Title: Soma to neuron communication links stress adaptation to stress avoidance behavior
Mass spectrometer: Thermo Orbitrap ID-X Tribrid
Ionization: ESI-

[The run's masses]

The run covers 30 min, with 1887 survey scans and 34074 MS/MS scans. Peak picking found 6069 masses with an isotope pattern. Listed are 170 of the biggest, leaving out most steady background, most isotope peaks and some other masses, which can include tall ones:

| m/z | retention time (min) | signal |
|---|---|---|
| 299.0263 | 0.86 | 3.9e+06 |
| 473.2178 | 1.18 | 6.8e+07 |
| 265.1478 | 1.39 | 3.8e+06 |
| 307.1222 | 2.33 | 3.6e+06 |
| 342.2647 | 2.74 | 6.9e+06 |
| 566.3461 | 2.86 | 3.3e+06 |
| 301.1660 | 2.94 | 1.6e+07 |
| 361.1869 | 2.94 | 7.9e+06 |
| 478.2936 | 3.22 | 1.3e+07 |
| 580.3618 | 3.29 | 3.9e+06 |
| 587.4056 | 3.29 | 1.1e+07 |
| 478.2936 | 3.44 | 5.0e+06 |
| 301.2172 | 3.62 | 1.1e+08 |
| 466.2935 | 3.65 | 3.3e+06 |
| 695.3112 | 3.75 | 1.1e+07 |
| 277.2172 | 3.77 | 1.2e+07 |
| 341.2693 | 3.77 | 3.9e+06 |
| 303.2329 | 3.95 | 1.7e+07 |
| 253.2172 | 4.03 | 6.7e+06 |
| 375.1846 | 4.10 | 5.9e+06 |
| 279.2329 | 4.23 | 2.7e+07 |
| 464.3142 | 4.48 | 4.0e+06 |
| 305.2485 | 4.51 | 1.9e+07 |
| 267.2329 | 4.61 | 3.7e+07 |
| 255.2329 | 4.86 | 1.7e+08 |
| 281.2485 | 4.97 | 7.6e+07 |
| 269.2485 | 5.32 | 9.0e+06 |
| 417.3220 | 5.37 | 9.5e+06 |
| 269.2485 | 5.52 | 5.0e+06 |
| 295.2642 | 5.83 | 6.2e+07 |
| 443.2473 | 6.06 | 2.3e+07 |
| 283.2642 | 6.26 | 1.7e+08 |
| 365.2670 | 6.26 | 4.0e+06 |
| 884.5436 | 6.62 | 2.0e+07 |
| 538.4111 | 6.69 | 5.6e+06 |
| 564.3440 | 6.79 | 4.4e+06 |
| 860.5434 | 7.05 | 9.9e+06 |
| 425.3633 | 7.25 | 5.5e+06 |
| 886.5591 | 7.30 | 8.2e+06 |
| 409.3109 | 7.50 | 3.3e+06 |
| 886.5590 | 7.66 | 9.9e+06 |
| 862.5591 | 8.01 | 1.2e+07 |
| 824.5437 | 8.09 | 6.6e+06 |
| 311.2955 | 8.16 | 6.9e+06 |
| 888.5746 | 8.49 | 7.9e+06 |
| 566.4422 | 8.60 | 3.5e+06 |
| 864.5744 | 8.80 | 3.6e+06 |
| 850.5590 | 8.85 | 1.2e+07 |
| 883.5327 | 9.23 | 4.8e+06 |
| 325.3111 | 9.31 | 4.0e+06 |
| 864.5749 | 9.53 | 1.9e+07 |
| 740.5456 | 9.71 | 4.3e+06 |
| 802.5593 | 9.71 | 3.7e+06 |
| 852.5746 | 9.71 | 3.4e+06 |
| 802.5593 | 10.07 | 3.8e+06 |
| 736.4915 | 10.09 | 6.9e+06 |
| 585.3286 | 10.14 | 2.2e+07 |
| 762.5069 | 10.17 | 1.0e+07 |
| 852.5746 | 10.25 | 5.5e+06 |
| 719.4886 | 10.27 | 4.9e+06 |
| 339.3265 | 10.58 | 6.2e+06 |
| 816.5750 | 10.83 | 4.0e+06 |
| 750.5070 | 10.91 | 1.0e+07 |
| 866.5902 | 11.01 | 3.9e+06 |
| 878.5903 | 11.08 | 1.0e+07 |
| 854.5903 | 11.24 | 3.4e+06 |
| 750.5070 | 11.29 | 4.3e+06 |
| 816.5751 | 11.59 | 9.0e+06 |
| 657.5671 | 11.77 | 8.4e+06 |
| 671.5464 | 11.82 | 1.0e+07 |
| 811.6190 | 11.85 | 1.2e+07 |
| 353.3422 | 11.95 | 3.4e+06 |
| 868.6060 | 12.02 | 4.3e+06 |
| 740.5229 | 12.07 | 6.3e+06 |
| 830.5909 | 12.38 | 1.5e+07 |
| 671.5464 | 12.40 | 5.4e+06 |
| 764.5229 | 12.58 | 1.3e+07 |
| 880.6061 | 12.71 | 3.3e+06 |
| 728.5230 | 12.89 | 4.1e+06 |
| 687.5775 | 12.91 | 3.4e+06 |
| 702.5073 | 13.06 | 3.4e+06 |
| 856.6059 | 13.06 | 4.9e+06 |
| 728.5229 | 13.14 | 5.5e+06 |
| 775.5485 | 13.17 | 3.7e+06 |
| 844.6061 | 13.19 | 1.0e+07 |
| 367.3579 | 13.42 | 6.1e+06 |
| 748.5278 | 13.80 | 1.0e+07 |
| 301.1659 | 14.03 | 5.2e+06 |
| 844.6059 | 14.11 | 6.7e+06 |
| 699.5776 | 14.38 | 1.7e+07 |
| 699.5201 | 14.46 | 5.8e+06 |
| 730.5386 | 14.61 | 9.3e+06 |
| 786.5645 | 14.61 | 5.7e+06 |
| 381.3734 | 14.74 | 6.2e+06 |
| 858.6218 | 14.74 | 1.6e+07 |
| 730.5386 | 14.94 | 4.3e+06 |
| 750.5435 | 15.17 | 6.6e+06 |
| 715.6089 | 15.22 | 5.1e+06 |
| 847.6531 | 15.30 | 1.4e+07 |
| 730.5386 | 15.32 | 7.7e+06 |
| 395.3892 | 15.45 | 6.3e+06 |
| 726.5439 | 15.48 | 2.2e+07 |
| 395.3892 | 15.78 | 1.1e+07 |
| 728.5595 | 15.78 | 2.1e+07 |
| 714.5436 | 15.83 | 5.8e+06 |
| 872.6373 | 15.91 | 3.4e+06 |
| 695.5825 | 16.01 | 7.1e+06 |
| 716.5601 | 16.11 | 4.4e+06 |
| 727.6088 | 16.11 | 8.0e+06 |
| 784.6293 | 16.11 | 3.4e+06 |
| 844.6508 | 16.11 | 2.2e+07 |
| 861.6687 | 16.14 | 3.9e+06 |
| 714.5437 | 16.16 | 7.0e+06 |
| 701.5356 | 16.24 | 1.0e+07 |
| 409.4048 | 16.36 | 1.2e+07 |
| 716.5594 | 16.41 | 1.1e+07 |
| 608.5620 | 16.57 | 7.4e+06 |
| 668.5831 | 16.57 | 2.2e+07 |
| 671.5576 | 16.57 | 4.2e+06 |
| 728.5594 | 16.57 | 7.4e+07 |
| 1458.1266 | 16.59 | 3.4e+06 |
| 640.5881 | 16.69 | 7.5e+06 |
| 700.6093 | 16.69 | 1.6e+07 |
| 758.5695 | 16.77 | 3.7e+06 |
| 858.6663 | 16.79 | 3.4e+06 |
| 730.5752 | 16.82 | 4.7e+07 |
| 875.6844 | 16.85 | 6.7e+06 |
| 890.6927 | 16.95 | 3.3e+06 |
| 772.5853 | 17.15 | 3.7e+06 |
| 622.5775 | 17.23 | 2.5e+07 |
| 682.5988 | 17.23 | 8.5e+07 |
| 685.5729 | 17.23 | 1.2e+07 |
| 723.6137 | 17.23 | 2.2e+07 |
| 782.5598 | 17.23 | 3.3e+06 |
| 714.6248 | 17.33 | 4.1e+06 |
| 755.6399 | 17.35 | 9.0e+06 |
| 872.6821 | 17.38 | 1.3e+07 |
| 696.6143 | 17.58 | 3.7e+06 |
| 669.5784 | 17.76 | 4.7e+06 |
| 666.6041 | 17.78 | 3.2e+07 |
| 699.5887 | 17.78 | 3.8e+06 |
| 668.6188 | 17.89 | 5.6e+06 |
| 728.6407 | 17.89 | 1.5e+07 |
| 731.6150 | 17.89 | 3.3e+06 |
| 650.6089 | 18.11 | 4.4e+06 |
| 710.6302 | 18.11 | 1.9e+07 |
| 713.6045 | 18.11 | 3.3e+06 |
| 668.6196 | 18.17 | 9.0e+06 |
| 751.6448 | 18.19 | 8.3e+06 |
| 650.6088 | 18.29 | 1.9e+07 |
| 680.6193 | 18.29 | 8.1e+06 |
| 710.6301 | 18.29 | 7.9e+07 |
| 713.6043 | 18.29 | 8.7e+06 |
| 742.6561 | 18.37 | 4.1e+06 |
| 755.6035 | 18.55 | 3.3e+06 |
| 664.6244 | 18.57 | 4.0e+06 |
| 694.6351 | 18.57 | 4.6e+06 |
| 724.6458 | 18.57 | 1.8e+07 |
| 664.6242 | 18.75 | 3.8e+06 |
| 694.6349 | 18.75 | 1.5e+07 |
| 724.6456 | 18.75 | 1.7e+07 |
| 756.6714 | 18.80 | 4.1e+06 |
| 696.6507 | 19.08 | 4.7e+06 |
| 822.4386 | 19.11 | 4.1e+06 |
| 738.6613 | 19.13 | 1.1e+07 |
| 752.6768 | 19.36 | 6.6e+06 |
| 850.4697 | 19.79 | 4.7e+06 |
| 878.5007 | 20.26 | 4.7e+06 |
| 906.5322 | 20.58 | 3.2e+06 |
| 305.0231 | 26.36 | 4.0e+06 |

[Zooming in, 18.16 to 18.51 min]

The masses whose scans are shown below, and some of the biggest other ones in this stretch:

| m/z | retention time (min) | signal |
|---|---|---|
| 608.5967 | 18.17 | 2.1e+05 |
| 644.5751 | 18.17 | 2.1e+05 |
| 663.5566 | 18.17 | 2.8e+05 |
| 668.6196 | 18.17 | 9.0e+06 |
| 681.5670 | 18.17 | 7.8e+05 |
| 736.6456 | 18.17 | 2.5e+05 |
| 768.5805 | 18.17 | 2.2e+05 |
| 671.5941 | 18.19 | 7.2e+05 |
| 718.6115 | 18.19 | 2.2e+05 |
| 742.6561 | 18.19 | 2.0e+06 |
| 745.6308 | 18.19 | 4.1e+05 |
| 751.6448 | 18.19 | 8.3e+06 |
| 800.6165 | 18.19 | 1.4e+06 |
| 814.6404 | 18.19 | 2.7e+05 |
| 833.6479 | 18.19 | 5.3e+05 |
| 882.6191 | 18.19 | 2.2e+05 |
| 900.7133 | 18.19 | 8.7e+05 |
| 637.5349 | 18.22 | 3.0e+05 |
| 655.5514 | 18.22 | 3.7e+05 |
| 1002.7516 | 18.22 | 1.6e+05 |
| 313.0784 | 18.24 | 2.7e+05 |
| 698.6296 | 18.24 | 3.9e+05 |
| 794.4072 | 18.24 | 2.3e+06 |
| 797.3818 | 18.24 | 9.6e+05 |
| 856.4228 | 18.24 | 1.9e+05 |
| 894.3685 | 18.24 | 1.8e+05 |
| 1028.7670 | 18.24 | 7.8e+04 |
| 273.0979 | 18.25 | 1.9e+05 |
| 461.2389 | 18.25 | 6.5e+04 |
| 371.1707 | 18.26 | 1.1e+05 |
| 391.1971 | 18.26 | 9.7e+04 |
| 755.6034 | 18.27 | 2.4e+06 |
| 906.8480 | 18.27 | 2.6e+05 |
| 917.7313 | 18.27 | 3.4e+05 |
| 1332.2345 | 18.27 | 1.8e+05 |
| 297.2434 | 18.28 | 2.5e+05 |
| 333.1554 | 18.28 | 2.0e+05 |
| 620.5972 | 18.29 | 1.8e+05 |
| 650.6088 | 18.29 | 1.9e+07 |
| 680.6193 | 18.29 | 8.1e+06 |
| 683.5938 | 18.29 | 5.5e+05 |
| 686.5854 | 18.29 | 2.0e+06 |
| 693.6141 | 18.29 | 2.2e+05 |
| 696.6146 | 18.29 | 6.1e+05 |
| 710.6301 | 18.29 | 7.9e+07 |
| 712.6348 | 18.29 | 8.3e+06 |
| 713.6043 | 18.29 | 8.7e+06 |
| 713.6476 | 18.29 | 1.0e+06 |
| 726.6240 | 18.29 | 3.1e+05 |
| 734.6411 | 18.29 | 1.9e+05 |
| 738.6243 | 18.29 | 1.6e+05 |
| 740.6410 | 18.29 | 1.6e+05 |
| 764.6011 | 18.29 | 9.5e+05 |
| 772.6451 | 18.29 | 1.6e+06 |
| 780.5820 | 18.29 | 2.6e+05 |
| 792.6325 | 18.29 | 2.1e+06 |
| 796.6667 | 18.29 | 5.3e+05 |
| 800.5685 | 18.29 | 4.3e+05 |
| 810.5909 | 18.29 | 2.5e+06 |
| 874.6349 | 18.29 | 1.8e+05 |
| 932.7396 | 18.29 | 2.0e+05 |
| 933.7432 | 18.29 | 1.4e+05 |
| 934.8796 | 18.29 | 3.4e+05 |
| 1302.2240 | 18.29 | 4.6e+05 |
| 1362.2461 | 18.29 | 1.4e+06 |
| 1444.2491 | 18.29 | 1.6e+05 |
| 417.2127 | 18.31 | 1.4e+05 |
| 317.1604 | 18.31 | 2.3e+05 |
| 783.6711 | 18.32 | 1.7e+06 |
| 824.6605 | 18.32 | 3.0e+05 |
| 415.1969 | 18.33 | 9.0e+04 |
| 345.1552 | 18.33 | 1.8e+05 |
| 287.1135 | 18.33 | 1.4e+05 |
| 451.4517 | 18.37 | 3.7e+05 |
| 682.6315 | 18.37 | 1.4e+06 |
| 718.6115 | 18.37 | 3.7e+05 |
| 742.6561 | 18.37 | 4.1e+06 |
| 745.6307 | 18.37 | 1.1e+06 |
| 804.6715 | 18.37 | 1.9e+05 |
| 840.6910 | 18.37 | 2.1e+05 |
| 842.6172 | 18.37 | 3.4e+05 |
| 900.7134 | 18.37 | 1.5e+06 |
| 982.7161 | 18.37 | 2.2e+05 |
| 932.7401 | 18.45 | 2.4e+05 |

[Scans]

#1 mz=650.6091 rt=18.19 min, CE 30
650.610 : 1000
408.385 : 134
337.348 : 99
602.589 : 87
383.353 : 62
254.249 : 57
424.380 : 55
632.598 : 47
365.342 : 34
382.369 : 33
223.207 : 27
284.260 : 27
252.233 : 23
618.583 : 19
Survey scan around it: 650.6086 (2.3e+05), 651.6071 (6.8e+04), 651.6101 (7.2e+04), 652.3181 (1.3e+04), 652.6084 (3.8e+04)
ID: The ion is C41H80NO4-. Confidence 1.00.
Peak formulas, by exact mass:
  m/z 650.610 precursor
  m/z 632.598 C41H78NO3- loss of H2O
  m/z 618.583 C40H76NO3- loss of CH4O
  m/z 602.589 C40H76NO2- loss of CH4O2
  m/z 424.380 C26H50NO3-
  m/z 408.385 C26H50NO2-
  m/z 383.353 C24H47O3-
  m/z 382.369 C24H48NO2-
  m/z 365.342 C24H45O2-
  m/z 337.348 C23H45O-
  m/z 284.260 C17H34NO2-
  m/z 254.249 C16H32NO-
  m/z 252.233 C16H30NO-
  m/z 223.207 C15H27O-

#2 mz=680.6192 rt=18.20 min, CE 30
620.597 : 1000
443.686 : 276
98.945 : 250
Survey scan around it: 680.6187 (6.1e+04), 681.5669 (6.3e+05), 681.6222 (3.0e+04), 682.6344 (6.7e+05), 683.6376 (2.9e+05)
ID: Likely the lipid Cer 40:1;O2 (C40H79NO3, [M+CH3COO]-). Confidence 0.72.
Peak formulas, by exact mass:
  m/z 620.597 C40H78NO3- loss of C2H4O2

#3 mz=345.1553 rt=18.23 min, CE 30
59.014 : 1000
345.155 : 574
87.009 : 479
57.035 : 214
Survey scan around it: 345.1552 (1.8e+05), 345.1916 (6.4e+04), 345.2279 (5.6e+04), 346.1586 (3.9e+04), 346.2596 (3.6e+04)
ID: The ion is C16H25O8-. Confidence 0.97.
Peak formulas, by exact mass:
  m/z 345.155 precursor
  m/z 87.009 C3H3O3-
  m/z 59.014 C2H3O2-
  m/z 57.035 C3H5O-

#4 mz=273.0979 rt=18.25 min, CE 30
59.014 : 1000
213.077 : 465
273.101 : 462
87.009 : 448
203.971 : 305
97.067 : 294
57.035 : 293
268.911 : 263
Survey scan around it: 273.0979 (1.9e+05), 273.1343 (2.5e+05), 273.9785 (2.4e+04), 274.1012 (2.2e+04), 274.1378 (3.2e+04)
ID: The ion is C12H17O7-. Confidence 0.99.
Peak formulas, by exact mass:
  m/z 273.101 precursor
  m/z 213.077 C10H13O5- loss of C2H4O2
  m/z 87.009 C3H3O3-
  m/z 59.014 C2H3O2-
  m/z 57.035 C3H5O-

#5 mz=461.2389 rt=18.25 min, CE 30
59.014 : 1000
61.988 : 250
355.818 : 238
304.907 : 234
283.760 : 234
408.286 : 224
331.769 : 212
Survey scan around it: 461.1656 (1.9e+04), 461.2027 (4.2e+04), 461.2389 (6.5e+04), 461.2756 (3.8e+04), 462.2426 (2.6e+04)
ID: Tentative composition C22H37O10-. A better scan would help confirm this. Some main peaks are unassigned, so the spectrum may be mixed. The spectrum may be mixed.

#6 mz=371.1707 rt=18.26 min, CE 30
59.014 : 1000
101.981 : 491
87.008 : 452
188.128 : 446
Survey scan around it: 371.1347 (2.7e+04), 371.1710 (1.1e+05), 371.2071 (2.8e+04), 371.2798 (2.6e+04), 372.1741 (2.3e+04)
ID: Tentative composition C18H27O8-. Confidence 0.86.
Peak formulas, by exact mass:
  m/z 87.008 C3H3O3-
  m/z 59.014 C2H3O2-

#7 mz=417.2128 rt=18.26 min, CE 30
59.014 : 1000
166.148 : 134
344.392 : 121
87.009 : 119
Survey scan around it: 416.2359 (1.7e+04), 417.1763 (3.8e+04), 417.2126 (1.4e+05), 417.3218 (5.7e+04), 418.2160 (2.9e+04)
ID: The ion is C20H33O9-. A better scan would help confirm this. Confidence 0.95.
Peak formulas, by exact mass:
  m/z 87.009 C3H3O3-
  m/z 59.014 C2H3O2-

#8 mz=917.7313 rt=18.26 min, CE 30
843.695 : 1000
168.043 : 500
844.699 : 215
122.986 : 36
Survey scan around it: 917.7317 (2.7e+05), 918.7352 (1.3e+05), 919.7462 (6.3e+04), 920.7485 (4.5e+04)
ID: A weak lead: SM 44:1;O3, C49H99N2O7P, [M+CH3COO]-. Confidence 0.65.
Peak formulas, by exact mass:
  m/z 843.695 C48H96N2O7P- loss of C3H6O2
  m/z 168.043 C4H11NO4P-

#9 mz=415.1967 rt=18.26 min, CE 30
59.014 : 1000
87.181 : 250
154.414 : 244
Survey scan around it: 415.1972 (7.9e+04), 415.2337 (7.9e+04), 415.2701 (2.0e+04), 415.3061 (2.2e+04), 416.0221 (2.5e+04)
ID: Tentative composition C20H31O9-. A better scan would help confirm this. Confidence 0.83. The spectrum may be mixed.
Peak formulas, by exact mass:
  m/z 59.014 C2H3O2-

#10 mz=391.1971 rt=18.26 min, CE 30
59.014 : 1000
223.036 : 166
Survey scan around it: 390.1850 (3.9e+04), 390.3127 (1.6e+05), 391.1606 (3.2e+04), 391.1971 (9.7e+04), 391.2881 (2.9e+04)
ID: Tentative composition C18H31O9-. A better scan would help confirm this. Confidence 0.83.
Peak formulas, by exact mass:
  m/z 59.014 C2H3O2-

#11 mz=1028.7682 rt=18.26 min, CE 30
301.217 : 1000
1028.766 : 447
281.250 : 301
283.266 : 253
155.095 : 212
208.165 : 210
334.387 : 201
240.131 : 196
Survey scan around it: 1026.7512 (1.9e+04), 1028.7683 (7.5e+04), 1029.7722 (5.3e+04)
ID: Tentative composition C61H107NO9P-. Confidence 0.69.
Chance of each structure for C61H108NO9P [M-H]-:
  CCC=CCC=CCC=CCC=CCC=CCCCC(=O)OC(COC(=O)CCCCC=CCCCCCCCCCCC)COP(=O)(O)OCCNC(=O)CCCCCCCCCCCCCCCCC: 0.06
  CCC=CCC=CCC=CCC=CCC=CCCCC(=O)OCC(COP(=O)(O)OCCNC(=O)CCCCCCCCCCCCCCCCC)OC(=O)CCCCC=CCCCCCCCCCCC: 0.04
  something else: 0.90
Peak formulas, by exact mass:
  m/z 1028.766 precursor
  m/z 301.217 C20H29O2-

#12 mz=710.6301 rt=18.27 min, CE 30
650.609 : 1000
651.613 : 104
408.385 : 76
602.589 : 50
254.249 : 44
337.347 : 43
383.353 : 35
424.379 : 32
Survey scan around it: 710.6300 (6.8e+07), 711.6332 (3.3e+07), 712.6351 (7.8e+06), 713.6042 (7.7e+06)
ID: A weak lead: Cer 41:1;O3, C41H81NO4, [M+CH3COO]-. Confidence 0.54.
Peak formulas, by exact mass:
  m/z 650.609 C41H80NO4- loss of C2H4O2
  m/z 602.589 C40H76NO2-
  m/z 408.385 C26H50NO2-
  m/z 337.347 C23H45O-
  m/z 254.249 C16H32NO-

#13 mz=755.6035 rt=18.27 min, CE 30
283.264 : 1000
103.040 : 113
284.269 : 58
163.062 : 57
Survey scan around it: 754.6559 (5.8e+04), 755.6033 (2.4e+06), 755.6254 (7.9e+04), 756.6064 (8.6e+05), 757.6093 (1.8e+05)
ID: Tentative composition C44H83O9-. A better scan would help confirm this. Confidence 0.69.
Peak formulas, by exact mass:
  m/z 283.264 C18H35O2-
  m/z 163.062 C6H11O5-
  m/z 103.040 C4H7O3-

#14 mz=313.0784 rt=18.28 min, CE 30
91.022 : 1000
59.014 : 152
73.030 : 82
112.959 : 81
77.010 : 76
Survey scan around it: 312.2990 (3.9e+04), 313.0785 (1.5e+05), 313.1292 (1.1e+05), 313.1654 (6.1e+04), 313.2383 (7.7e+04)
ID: Tentative formulas, best first: C11H21O6S2-, score 0.47. The spectrum may be mixed.

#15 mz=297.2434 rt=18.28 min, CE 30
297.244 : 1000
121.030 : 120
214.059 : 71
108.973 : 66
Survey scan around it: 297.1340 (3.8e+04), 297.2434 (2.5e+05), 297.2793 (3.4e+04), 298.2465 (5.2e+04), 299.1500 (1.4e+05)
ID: Tentative composition C18H33O3-. A better scan would help confirm this.

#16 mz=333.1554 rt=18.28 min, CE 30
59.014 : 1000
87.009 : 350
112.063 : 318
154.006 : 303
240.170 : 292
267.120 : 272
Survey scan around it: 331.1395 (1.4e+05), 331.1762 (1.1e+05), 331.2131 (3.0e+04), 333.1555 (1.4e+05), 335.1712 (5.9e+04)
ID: The ion is C15H25O8-. A better scan would help confirm this. Confidence 0.92.
Peak formulas, by exact mass:
  m/z 87.009 C3H3O3-
  m/z 59.014 C2H3O2-

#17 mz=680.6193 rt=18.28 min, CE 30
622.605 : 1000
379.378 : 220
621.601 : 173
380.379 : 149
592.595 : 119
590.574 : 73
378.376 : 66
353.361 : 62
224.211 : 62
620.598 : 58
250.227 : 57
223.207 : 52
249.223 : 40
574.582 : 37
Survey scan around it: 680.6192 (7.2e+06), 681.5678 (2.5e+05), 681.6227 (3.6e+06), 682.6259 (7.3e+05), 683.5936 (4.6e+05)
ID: Tentative composition C42H82NO5-. Some main peaks are unassigned, so the spectrum may be mixed.

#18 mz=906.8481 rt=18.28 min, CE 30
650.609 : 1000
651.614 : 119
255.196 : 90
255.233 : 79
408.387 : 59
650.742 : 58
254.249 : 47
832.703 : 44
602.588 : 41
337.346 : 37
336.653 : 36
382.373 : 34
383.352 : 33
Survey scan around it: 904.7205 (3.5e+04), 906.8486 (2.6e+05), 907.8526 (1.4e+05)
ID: Tentative composition C57H112NO6-. Confidence 0.63.
Peak formulas, by exact mass:
  m/z 650.609 C41H80NO4-
  m/z 602.588 C40H76NO2-
  m/z 255.233 C16H31O2-
  m/z 255.196 C15H27O3-
  m/z 254.249 C16H32NO-

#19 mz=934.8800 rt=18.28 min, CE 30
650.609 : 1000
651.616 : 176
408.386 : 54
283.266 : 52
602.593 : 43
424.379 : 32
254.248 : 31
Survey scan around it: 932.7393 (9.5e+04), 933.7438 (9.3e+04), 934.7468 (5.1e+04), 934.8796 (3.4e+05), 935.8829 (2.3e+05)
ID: Tentative composition C59H116NO6-. Confidence 0.82.
Peak formulas, by exact mass:
  m/z 650.609 C41H80NO4-

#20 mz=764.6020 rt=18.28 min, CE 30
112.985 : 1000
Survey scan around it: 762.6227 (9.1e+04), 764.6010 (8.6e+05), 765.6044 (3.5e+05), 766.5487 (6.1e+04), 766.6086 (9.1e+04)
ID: Comes out with scan 12, and the two masses fit one molecule, C41H81NO4, as [M+CH3COO]- there and [M+CF3COO]- here. Going by this scan only: Tentative composition C43H83NNaO8-. This ion alone may not settle the call. Confidence 0.69.
Peak formulas, by exact mass:
  m/z 112.985 C2H2NaO4-

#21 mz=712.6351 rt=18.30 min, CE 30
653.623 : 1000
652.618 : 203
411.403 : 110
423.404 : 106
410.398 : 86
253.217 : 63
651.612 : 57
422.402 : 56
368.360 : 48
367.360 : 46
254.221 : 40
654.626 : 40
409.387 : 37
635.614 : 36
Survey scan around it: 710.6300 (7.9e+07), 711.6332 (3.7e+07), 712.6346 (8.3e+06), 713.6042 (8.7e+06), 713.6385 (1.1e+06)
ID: Tentative formulas, best first: C45H82N3O3-, score 0.09.

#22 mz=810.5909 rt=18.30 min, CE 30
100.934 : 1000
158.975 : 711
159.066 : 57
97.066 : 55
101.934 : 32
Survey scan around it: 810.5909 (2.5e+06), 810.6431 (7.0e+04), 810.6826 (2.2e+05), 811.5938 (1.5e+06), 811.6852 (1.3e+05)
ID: No annotation.

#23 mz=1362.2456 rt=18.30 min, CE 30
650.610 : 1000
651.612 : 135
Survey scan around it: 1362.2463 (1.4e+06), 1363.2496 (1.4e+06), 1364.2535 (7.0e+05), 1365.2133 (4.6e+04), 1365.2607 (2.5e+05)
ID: Tentative composition C84H165N2O10-. This ion alone may not settle the call. Some main peaks are unassigned, so the spectrum may be mixed.

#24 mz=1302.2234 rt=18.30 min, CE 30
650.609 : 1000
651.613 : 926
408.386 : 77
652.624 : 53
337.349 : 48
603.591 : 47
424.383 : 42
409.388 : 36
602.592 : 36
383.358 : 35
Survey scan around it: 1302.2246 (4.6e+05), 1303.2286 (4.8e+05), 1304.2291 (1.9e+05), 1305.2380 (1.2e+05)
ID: Appears at about the same time as scan 12, and together they fit one molecule, C41H81NO4, as [M+CH3COO]- there and [2M-H]- here. The ion is then C82H161N2O8-.

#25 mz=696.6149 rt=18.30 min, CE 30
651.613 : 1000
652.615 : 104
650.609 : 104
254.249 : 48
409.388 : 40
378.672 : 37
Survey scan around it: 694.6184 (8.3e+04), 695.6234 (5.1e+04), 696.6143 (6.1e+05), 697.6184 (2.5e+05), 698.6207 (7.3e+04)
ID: Appears at about the same time as scan 12, and the two masses fit one molecule, C41H81NO4, as [M+CH3COO]- there and [M+HCOO]- here. From this scan alone: Likely inorganic or metal-containing ion. Confidence 0.65.

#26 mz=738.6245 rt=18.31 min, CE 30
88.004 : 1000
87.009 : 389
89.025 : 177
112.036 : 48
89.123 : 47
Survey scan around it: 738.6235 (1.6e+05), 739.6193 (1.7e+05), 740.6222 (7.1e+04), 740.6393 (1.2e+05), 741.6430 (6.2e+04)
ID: Tentative formulas, best first: C44H84NO7-, score 0.87. The first would be C42H81NO5 as [M+CH3COO]-. Under C44H84NO7-: fragments: 89.025 C3H5O3-, 88.004 C2H2NO3-, 87.009 C3H3O3-.

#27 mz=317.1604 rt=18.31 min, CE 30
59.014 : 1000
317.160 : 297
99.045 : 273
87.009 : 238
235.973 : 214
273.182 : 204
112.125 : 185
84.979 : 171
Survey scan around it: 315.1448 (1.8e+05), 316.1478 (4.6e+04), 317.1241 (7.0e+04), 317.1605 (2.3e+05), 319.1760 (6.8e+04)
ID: Tentative composition C15H25O7-. Confidence 0.84.
Peak formulas, by exact mass:
  m/z 317.160 precursor
  m/z 99.045 C5H7O2-
  m/z 87.009 C3H3O3-
  m/z 59.014 C2H3O2-

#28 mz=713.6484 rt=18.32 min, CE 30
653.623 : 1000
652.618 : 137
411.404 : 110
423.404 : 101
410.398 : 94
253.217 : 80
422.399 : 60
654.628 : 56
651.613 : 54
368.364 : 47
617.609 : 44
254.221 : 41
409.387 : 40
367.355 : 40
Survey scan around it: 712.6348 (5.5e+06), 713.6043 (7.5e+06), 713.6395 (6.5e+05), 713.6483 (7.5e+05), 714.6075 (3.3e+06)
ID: The ion is C43H86NO6-. The selected precursor is its M+1 isotope peak. The spectrum may be mixed.

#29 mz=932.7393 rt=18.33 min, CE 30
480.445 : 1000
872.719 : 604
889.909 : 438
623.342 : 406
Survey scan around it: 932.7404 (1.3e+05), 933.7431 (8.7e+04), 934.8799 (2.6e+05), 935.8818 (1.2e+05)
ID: Tentative composition C52H102NO12-.

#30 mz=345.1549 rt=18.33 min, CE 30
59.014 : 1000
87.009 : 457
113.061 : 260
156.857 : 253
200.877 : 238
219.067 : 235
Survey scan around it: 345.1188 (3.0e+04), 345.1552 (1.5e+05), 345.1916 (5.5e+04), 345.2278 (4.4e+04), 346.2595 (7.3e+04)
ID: The ion is C16H25O8-. Confidence 0.97.
Peak formulas, by exact mass:
  m/z 113.061 C6H9O2-
  m/z 87.009 C3H3O3-
  m/z 59.014 C2H3O2-

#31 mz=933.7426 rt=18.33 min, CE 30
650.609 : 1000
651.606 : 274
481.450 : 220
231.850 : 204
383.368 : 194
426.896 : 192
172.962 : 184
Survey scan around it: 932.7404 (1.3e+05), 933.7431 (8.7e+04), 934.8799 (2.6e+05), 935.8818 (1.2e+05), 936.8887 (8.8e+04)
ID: Likely the lipid HexCer 44:0;O4 (C50H99NO10, [M+CH3COO]-). The selected precursor is its M+1 isotope peak. Confidence 0.89.

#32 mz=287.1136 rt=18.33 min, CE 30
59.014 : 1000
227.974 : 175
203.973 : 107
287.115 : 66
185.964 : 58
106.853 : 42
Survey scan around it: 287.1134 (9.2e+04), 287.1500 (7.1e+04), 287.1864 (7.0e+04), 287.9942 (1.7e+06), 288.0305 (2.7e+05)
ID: Tentative composition C13H19O7-. Confidence 0.56. The spectrum may be mixed.
Peak formulas, by exact mass:
  m/z 287.115 precursor
  m/z 59.014 C2H3O2-

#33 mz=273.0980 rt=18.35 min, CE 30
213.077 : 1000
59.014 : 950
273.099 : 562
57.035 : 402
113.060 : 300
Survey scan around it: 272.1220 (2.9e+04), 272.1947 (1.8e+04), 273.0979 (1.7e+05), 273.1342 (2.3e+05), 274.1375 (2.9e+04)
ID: The ion is C12H17O7-. Confidence 0.92.
Peak formulas, by exact mass:
  m/z 273.099 precursor
  m/z 213.077 C10H13O5- loss of C2H4O2
  m/z 59.014 C2H3O2-
  m/z 57.035 C3H5O-

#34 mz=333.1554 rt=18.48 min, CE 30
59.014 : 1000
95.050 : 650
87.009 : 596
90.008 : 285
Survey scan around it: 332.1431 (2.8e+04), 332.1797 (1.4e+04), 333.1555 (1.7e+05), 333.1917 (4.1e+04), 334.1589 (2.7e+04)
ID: Tentative composition C15H25O8-. Confidence 0.85.
Peak formulas, by exact mass:
  m/z 95.050 C6H7O-
  m/z 87.009 C3H3O3-
  m/z 59.014 C2H3O2-

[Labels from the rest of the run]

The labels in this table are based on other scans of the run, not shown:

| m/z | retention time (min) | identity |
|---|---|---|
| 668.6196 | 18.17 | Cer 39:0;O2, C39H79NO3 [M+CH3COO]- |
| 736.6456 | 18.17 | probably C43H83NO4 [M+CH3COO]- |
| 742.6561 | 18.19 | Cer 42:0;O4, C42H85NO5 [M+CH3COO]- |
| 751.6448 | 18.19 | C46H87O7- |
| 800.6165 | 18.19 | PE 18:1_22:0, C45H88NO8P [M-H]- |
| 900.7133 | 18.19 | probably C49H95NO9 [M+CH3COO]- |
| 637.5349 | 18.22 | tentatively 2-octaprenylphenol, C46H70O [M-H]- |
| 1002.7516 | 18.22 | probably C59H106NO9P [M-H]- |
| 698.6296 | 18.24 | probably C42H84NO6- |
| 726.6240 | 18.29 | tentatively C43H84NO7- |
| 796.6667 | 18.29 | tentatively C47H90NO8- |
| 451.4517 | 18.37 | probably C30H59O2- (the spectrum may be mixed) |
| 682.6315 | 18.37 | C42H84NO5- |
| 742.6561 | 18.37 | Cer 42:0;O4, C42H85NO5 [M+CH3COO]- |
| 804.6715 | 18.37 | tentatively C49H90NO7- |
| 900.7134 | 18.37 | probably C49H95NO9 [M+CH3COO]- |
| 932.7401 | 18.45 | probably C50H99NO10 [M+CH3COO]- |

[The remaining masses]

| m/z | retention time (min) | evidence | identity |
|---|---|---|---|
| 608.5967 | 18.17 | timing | probably [M-H]- of the molecule that gives 668.6196 (Cer 39:0;O2) |
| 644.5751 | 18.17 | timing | probably [M+Cl]- of the molecule that gives 668.6196 (Cer 39:0;O2) |
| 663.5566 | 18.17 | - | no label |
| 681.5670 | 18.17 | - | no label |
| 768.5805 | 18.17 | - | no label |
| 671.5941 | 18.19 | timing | probably [M+NO3]- of the molecule that gives 668.6196 (Cer 39:0;O2) |
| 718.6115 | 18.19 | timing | probably [M+Cl]- of the molecule that gives 742.6561 (Cer 42:0;O4) |
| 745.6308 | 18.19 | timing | probably [M+NO3]- of the molecule that gives 742.6561 (Cer 42:0;O4) |
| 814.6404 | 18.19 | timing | probably [M+NO3]- of the molecule that gives 751.6448 (C46H88O7) |
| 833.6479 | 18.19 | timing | probably [M-H+CH3COONa]- of the molecule that gives 751.6448 (C46H88O7) |
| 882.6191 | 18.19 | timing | probably [M-H+CH3COONa]- of the molecule that gives 800.6165 (PE 18:1_22:0) |
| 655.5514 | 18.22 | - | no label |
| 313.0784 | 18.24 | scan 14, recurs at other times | no label (perhaps background, or a peak's tail) |
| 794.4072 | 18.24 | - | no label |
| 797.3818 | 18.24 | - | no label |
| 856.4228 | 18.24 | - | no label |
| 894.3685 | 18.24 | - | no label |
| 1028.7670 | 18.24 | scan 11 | tentatively C61H107NO9P- |
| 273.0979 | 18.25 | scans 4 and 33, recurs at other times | C12H17O7- (perhaps background, or a peak's tail) |
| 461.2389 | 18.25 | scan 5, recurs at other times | tentatively C22H37O10- (the spectrum may be mixed) (perhaps background, or a peak's tail) |
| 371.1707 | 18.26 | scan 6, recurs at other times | tentatively C18H27O8- (perhaps background, or a peak's tail) |
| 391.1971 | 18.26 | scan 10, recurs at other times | tentatively C18H31O9- (perhaps background, or a peak's tail) |
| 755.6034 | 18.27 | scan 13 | tentatively C44H83O9- |
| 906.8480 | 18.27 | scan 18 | tentatively C57H112NO6- |
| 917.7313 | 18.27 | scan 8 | tentatively SM 44:1;O3, C49H99N2O7P [M+CH3COO]- |
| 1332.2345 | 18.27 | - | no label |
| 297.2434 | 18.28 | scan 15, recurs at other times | tentatively C18H33O3- (perhaps background, or a peak's tail) |
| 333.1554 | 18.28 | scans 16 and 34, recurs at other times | probably C15H25O8- (perhaps background, or a peak's tail) |
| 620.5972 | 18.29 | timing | probably [M-H]- of the molecule that gives 680.6193 (likely Cer 40:1;O2) |
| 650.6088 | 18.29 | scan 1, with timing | probably [M-H]- of the molecule that gives 710.6301 (tentatively Cer 41:1;O3) |
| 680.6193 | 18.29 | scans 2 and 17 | likely Cer 40:1;O2, C40H79NO3 [M+CH3COO]- |
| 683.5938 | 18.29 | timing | probably [M+NO3]- of the molecule that gives 680.6193 (likely Cer 40:1;O2) |
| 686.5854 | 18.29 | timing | probably [M+Cl]- of the molecule that gives 710.6301 (tentatively Cer 41:1;O3) |
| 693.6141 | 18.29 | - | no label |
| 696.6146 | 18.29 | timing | probably [M+HCOO]- of the molecule that gives 710.6301 (tentatively Cer 41:1;O3) |
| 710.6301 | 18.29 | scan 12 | tentatively Cer 41:1;O3, C41H81NO4 [M+CH3COO]- |
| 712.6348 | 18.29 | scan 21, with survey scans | probably an isotope peak of 710.6301 |
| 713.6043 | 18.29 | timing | probably [M+NO3]- of the molecule that gives 710.6301 (tentatively Cer 41:1;O3) |
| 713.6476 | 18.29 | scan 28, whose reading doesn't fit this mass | no label |
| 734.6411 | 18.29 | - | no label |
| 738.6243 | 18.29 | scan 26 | no label |
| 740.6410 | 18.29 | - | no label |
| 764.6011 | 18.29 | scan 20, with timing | tentatively C43H83NNaO8-, though it may just be [M+CF3COO]- of the molecule that gives 710.6301 (tentatively Cer 41:1;O3) |
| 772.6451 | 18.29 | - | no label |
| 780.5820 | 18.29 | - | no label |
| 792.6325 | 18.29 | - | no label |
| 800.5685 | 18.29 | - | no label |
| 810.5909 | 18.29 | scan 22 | no label |
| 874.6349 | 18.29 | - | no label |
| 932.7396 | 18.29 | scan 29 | tentatively C52H102NO12- |
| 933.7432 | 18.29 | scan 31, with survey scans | probably an isotope peak of 932.7396 |
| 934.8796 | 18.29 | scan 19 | tentatively C59H116NO6- |
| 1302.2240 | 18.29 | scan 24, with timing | probably [2M-H]- of the molecule that gives 710.6301 (tentatively Cer 41:1;O3) |
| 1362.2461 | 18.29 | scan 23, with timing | probably [2M-H]- of the molecule that gives 726.6240 (tentatively C42H83NO5) |
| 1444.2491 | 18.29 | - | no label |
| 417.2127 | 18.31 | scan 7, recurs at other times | probably C20H33O9- (perhaps background, or a peak's tail) |
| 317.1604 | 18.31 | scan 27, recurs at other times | tentatively C15H25O7- (perhaps background, or a peak's tail) |
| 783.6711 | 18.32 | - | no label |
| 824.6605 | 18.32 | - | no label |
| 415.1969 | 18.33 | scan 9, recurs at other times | tentatively C20H31O9- (the spectrum may be mixed) (perhaps background, or a peak's tail) |
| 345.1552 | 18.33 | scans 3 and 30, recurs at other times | C16H25O8- (perhaps background, or a peak's tail) |
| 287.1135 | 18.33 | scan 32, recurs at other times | tentatively C13H19O7- (the spectrum may be mixed) (perhaps background, or a peak's tail) |
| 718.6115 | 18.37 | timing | probably [M+Cl]- of the molecule that gives 742.6561 (Cer 42:0;O4) |
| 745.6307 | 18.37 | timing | probably [M+NO3]- of the molecule that gives 742.6561 (Cer 42:0;O4) |
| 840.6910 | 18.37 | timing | probably [M-H]- of the molecule that gives 900.7134 (C49H95NO9) |
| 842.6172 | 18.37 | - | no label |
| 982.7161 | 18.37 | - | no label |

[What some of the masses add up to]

- At 18.17 min, 4 masses probably come from one molecule, Cer 39:0;O2 (C39H79NO3): 668.6196 [M+CH3COO]-, 608.5967 [M-H]-, 644.5751 [M+Cl]- and 671.5941 [M+NO3]-.
- At 18.19 min, 3 masses probably come from one molecule, Cer 42:0;O4 (C42H85NO5): 742.6561 [M+CH3COO]-, 718.6115 [M+Cl]- and 745.6308 [M+NO3]-.
- At 18.19 min, 2 masses probably come from one molecule, PE 18:1_22:0 (C45H88NO8P): 800.6165 [M-H]- and 882.6191 [M-H+CH3COONa]-.
- At 18.19 min, 3 masses probably come from one molecule, C46H88O7: 751.6448 [M-H]-, 814.6404 [M+NO3]- and 833.6479 [M-H+CH3COONa]-.
- At 18.29 min, 3 masses probably come from one molecule, likely Cer 40:1;O2 (C40H79NO3): 680.6193 [M+CH3COO]-, 620.5972 [M-H]- and 683.5938 [M+NO3]-.
- At 18.29 min, 6 masses probably come from one molecule, tentatively Cer 41:1;O3 (C41H81NO4): 710.6301 [M+CH3COO]-, 650.6088 [M-H]-, 696.6146 [M+HCOO]-, 686.5854 [M+Cl]-, 713.6043 [M+NO3]- and 1302.2240 [2M-H]-.
- At 18.29 min, 2 masses probably come from one molecule, C42H83NO5: 726.6240 [M+HCOO]- and 1362.2461 [2M-H]-.
- At 18.37 min, 3 masses probably come from one molecule, Cer 42:0;O4 (C42H85NO5): 742.6561 [M+CH3COO]-, 718.6115 [M+Cl]- and 745.6307 [M+NO3]-.
- At 18.37 min, 2 masses probably come from one molecule, C49H95NO9: 900.7134 [M+CH3COO]- and 840.6910 [M-H]-.